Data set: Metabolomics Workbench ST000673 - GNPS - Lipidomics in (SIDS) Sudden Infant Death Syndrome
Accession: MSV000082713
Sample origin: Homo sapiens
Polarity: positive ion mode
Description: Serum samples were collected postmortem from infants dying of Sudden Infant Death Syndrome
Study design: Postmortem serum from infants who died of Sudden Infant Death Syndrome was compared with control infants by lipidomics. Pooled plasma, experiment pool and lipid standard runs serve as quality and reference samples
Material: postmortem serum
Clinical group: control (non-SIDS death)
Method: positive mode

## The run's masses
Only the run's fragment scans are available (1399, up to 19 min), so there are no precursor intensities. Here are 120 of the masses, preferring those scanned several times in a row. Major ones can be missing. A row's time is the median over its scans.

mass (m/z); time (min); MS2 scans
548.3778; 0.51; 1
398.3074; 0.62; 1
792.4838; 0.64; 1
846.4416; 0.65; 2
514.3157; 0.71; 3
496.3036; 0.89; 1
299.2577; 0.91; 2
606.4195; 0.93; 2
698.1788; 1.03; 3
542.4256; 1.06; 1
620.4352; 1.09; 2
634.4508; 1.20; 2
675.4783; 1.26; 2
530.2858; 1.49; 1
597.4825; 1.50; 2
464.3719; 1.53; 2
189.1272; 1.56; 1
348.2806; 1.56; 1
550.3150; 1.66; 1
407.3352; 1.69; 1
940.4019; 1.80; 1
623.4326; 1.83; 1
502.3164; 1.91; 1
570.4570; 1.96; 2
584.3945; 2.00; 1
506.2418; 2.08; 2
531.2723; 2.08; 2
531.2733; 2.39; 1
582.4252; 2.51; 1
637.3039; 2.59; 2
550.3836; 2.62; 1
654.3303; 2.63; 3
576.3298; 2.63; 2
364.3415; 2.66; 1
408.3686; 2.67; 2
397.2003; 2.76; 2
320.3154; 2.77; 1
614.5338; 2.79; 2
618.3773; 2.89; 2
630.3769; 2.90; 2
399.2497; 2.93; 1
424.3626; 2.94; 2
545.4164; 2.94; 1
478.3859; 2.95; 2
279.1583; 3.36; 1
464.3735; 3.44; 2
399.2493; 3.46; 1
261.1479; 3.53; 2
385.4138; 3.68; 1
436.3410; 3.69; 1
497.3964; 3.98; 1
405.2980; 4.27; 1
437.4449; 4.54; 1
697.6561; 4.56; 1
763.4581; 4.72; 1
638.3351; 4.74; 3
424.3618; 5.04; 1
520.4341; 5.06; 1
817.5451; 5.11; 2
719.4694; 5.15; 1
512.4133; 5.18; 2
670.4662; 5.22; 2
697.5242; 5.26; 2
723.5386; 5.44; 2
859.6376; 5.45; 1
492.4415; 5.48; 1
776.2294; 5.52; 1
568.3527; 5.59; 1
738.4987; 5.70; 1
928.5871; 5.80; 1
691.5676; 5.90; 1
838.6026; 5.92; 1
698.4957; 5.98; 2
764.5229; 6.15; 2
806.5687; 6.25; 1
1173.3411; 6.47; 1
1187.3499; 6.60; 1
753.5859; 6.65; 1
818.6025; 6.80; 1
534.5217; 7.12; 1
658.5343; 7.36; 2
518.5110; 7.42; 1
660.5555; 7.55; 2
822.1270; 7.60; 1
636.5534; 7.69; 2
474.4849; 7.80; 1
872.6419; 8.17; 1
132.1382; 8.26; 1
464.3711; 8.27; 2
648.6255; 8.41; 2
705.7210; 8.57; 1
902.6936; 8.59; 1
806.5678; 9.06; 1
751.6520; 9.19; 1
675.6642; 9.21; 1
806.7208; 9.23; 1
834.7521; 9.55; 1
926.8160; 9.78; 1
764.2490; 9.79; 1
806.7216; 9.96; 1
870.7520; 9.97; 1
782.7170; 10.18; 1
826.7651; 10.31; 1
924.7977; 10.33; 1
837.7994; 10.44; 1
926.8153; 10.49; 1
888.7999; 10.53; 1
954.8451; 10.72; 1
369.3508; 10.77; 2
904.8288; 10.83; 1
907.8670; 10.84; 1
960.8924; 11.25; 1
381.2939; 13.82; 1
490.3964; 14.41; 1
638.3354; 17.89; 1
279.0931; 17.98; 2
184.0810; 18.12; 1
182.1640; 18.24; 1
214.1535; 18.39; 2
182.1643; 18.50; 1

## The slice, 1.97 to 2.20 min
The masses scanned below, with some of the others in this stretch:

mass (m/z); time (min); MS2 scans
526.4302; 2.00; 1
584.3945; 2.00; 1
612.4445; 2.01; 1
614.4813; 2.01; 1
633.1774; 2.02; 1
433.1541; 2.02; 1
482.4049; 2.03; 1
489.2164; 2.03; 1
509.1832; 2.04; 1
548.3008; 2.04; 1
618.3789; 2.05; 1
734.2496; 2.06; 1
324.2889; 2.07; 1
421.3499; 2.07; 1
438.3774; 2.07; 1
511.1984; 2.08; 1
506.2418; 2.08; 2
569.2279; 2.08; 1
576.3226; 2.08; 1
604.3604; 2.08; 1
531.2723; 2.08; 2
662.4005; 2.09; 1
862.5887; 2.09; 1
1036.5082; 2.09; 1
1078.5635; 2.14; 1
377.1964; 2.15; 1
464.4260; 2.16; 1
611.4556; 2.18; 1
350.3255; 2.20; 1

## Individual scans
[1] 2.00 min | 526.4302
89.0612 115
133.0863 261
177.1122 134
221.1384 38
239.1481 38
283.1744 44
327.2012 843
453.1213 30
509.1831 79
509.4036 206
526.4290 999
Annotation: C27H60NO8+; most likely C27H56O8 as [M+NH4]+. No structure assigned.
Peaks: m/z 239.1481 C10H23O6+ | m/z 283.1744 C12H27O7+ | m/z 327.2012 C14H31O8+ | m/z 509.4036 C27H57O8+ (loss of NH3) | m/z 526.4290 C27H60NO8+ precursor

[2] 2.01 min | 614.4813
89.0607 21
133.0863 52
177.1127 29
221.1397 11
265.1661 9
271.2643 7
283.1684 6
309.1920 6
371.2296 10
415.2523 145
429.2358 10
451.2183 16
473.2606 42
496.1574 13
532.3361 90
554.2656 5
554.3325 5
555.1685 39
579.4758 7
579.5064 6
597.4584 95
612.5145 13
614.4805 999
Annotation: C31H68NO10+; most likely C31H64O10 as [M+NH4]+. No structure assigned.
Possible structures for C31H64O10 [M+NH4]+ (probability): CCCCCCCCCCCCCOCCOCCOCCOCCOCCOCCOCCOCCOCCO, p=17% | CC(C)CCCCCCCCCCOCCOCCOCCOCCOCCOCCOCCOCCOCCO, p=7% | CCCCCCCCCCCC(C)OCCOCCOCCOCCOCCOCCOCCOCCOCCO (in silico), p=6% | something else, p=70%
Peaks: m/z 89.0607 C4H9O2+ | m/z 133.0863 C6H13O3+ | m/z 177.1127 C8H17O4+ | m/z 221.1397 C10H21O5+ | m/z 265.1661 C12H25O6+ | m/z 271.2643 C17H35O2+ | m/z 309.1920 C14H29O7+ | m/z 371.2296 C16H35O9+ | m/z 415.2523 C18H39O10+ | m/z 597.4584 C31H65O10+ (loss of NH3) | m/z 614.4805 C31H68NO10+ precursor

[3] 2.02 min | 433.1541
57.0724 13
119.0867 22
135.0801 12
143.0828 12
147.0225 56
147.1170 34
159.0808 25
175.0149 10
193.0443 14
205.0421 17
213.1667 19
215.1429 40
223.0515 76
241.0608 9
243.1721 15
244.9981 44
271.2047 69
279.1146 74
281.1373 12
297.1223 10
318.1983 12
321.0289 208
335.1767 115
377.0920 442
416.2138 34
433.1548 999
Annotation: Precursor loses C4H8 to 377.0920, H3PO4 to 335.1767. Fragments with one fitting formula: 147.1170 C11H15+. Formula: undetermined. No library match.

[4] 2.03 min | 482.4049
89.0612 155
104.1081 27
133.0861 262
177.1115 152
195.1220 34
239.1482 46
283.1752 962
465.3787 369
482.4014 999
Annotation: C25H56NO7+; most likely C25H52O7 as [M+NH4]+. No structure assigned.
Possible structures for C25H52O7 [M+NH4]+ (probability): CCCCCCCCCCCCCOCCOCCOCCOCCOCCOCCO, p=22% | CCCCCCCCCCCC(C)OCCOCCOCCOCCOCCOCCO (in silico), p=10% | something else, p=68%
Peaks: m/z 239.1482 C10H23O6+ | m/z 283.1752 C12H27O7+ | m/z 465.3787 C25H53O7+ (loss of NH3) | m/z 482.4014 C25H56NO7+ precursor

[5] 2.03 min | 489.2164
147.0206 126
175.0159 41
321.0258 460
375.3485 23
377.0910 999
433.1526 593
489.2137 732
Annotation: Best ion formula, uncertain: C23H39O7P2+. Another ion of the same compound would help confirm this.
Peaks: m/z 147.0206 C5H8O3P+ | m/z 175.0159 C6H8O4P+ | m/z 377.0910 C15H23O7P2+ | m/z 433.1526 C19H31O7P2+ (loss of C4H8) | m/z 489.2137 C23H39O7P2+ precursor

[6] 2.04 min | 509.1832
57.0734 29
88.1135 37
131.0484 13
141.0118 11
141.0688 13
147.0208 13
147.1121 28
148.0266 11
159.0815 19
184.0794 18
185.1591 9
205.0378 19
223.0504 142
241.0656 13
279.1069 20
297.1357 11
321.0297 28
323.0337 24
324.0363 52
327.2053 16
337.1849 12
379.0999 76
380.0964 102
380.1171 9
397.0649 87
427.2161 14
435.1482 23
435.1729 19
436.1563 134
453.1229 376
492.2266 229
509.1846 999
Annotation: Precursor loses C4H8 to 453.1229. Fragments with one fitting formula: 147.1121 C6H15N2O2+. Formula: undetermined. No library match.

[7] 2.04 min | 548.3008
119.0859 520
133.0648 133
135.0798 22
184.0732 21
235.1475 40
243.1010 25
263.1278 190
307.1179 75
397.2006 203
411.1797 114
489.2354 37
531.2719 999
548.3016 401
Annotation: C33H42NO6+; most likely C33H38O6 as [M+NH4]+. No structure assigned.
Peaks: m/z 119.0859 C9H11+ | m/z 133.0648 C9H9O+ | m/z 263.1278 C15H19O4+ | m/z 307.1179 C16H19O6+ | m/z 397.2006 C24H29O5+ | m/z 411.1797 C24H27O6+ | m/z 531.2719 C33H39O6+ (loss of NH3) | m/z 548.3016 C33H42NO6+ precursor

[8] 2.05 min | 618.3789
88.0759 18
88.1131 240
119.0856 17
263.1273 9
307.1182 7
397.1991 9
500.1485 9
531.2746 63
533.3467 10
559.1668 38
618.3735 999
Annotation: Fragments with one fitting formula: 119.0856 C9H11+, 88.1131 C5H14N+, 88.0759 C4H10NO+. Formula: undetermined. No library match.

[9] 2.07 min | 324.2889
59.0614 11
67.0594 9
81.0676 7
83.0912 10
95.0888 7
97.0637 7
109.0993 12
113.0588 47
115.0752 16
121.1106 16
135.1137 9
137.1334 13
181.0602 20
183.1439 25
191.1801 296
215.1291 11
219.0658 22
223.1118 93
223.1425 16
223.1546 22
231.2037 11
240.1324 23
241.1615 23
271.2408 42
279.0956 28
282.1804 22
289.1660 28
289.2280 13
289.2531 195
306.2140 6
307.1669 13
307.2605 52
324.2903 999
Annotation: Composition C20H38NO2+; not identified further.
Peaks: m/z 113.0588 C6H9O2+ | m/z 115.0752 C6H11O2+ | m/z 137.1334 C10H17+ | m/z 191.1801 C14H23+ | m/z 271.2408 C20H31+ (loss of 2 H2O + NH3) | m/z 289.2531 C20H33O+ (loss of H2O + NH3) | m/z 324.2903 C20H38NO2+ precursor

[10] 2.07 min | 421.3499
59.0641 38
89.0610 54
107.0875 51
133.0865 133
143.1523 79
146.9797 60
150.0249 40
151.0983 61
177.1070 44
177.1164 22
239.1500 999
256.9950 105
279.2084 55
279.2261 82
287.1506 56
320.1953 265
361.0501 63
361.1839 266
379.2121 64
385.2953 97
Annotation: C23H49O6+; most likely C23H48O6 as [M+H]+. No structure assigned. Class: Organooxygen compounds. This scan alone may not settle the call.
Peaks: m/z 239.1500 C10H23O6+

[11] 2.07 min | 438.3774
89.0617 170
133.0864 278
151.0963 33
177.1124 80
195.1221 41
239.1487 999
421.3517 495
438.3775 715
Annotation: Comes out with scan 10, and together they fit one molecule, C23H48O6, as [M+H]+ there and [M+NH4]+ here. The ion is then C23H52NO6+.
Possible structures for C23H48O6 [M+NH4]+ (probability): 2-[2-[2-[2-(2-tridecoxyethoxy)ethoxy]ethoxy]ethoxy]ethanol, CCCCCCCCCCCCCOCCOCCOCCOCCOCCO, p=20% | CCCCCCCCCCCC(C)OCCOCCOCCOCCOCCO (in silico), p=8% | CC(C)CC(C)CCCC(C)CCOCCOCCOCCOCCOCCO, p=3% | something else, p=69%
Peaks: m/z 195.1221 C8H19O5+ | m/z 239.1487 C10H23O6+ | m/z 421.3517 C23H49O6+ (loss of NH3) | m/z 438.3775 C23H52NO6+ precursor

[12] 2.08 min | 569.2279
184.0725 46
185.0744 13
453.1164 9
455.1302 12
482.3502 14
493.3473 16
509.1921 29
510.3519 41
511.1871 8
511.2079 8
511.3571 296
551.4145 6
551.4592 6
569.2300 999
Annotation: Comes out with scan 7, and together they fit one molecule, C33H38O6, as [M+NH4]+ there and [M+K]+ here. The ion is then C33H38KO6+.

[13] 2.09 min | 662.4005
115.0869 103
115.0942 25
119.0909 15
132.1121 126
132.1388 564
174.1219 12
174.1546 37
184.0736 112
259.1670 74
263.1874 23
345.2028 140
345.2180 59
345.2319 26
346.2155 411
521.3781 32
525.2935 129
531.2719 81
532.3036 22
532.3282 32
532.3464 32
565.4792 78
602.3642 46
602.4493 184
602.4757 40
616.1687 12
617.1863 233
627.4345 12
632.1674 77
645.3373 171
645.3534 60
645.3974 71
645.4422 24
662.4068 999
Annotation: Fragments with one fitting formula: 132.1388 C7H18NO+, 132.1121 C5H14N3O+, 115.0869 C5H11N2O+. Formula: undetermined. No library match.

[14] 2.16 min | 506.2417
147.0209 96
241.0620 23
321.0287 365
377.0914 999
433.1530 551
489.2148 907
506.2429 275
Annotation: C23H42NO7P2+; most likely C23H38O7P2 as [M+NH4]+. No structure assigned.
Possible structures for C23H38O7P2 [M+NH4]+ (probability): CC(C)(C)c1cc(C(C)(C)C)c(OP2OCC3(CO2)COP(=O)(O)OC3)c(C(C)(C)C)c1 (in silico), p=18% | something else, p=82%
Peaks: m/z 147.0209 C5H8O3P+ | m/z 321.0287 C11H15O7P2+ | m/z 377.0914 C15H23O7P2+ | m/z 433.1530 C19H31O7P2+ (loss of C4H11N) | m/z 489.2148 C23H39O7P2+ (loss of NH3) | m/z 506.2429 C23H42NO7P2+ precursor

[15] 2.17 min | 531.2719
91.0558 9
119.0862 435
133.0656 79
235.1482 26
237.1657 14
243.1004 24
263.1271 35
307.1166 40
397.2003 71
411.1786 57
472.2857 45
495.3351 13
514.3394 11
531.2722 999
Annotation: Elutes with scan 7, and together they fit one molecule, C33H38O6, as [M+NH4]+ there and [M+H]+ here. So this ion is probably C33H39O6+.
Peaks: m/z 119.0862 C9H11+ | m/z 133.0656 C9H9O+ | m/z 235.1482 C18H19+ | m/z 243.1004 C15H15O3+ | m/z 263.1271 C15H19O4+ | m/z 307.1166 C16H19O6+ | m/z 397.2003 C24H29O5+ | m/z 411.1786 C24H27O6+ | m/z 531.2722 C33H39O6+ precursor

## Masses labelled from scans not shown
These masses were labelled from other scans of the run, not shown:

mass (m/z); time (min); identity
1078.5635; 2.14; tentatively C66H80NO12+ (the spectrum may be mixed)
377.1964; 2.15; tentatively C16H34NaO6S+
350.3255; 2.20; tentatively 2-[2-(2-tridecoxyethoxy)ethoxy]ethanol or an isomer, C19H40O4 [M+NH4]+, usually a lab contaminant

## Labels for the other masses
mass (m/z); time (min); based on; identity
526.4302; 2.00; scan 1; probably C27H56O8 [M+NH4]+, in a PEG-type series, so probably a contaminant
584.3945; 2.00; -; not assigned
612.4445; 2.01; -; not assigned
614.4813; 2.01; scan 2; probably C31H64O10 [M+NH4]+, in a PEG-type series, so probably a contaminant
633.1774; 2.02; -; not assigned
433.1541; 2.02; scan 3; not assigned
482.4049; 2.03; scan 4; probably C25H52O7 [M+NH4]+, in a PEG-type series, so probably a contaminant
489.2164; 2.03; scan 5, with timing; probably [M+H]+ of the molecule that gives 506.2418 (C23H38O7P2)
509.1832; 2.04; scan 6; not assigned
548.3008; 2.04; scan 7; probably C33H38O6 [M+NH4]+
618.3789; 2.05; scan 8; not assigned
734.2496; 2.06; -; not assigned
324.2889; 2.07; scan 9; C20H38NO2+
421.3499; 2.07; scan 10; probably C23H48O6 [M+H]+
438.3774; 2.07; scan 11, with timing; probably [M+NH4]+ of the molecule that gives 421.3499 (C23H48O6)
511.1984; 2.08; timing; probably [M+Na]+ of the molecule that gives 506.2418 (C23H38O7P2)
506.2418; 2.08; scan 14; probably C23H38O7P2 [M+NH4]+
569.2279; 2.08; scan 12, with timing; probably [M+K]+ of the molecule that gives 548.3008 (C33H38O6)
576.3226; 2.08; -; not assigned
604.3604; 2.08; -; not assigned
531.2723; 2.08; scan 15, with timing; probably [M+H]+ of the molecule that gives 548.3008 (C33H38O6)
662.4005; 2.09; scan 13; not assigned
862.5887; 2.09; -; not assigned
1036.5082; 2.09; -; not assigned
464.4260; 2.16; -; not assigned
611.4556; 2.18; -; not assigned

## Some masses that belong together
- At 2.04 min, 3 masses probably come from one molecule, C33H38O6: 548.3008 [M+NH4]+, 531.2723 [M+H]+ and 569.2279 [M+K]+.
- At 2.07 min, 2 masses probably come from one molecule, C23H48O6: 421.3499 [M+H]+ and 438.3774 [M+NH4]+.
- At 2.08 min, 3 masses probably come from one molecule, C23H38O7P2: 506.2418 [M+NH4]+, 489.2164 [M+H]+ and 511.1984 [M+Na]+.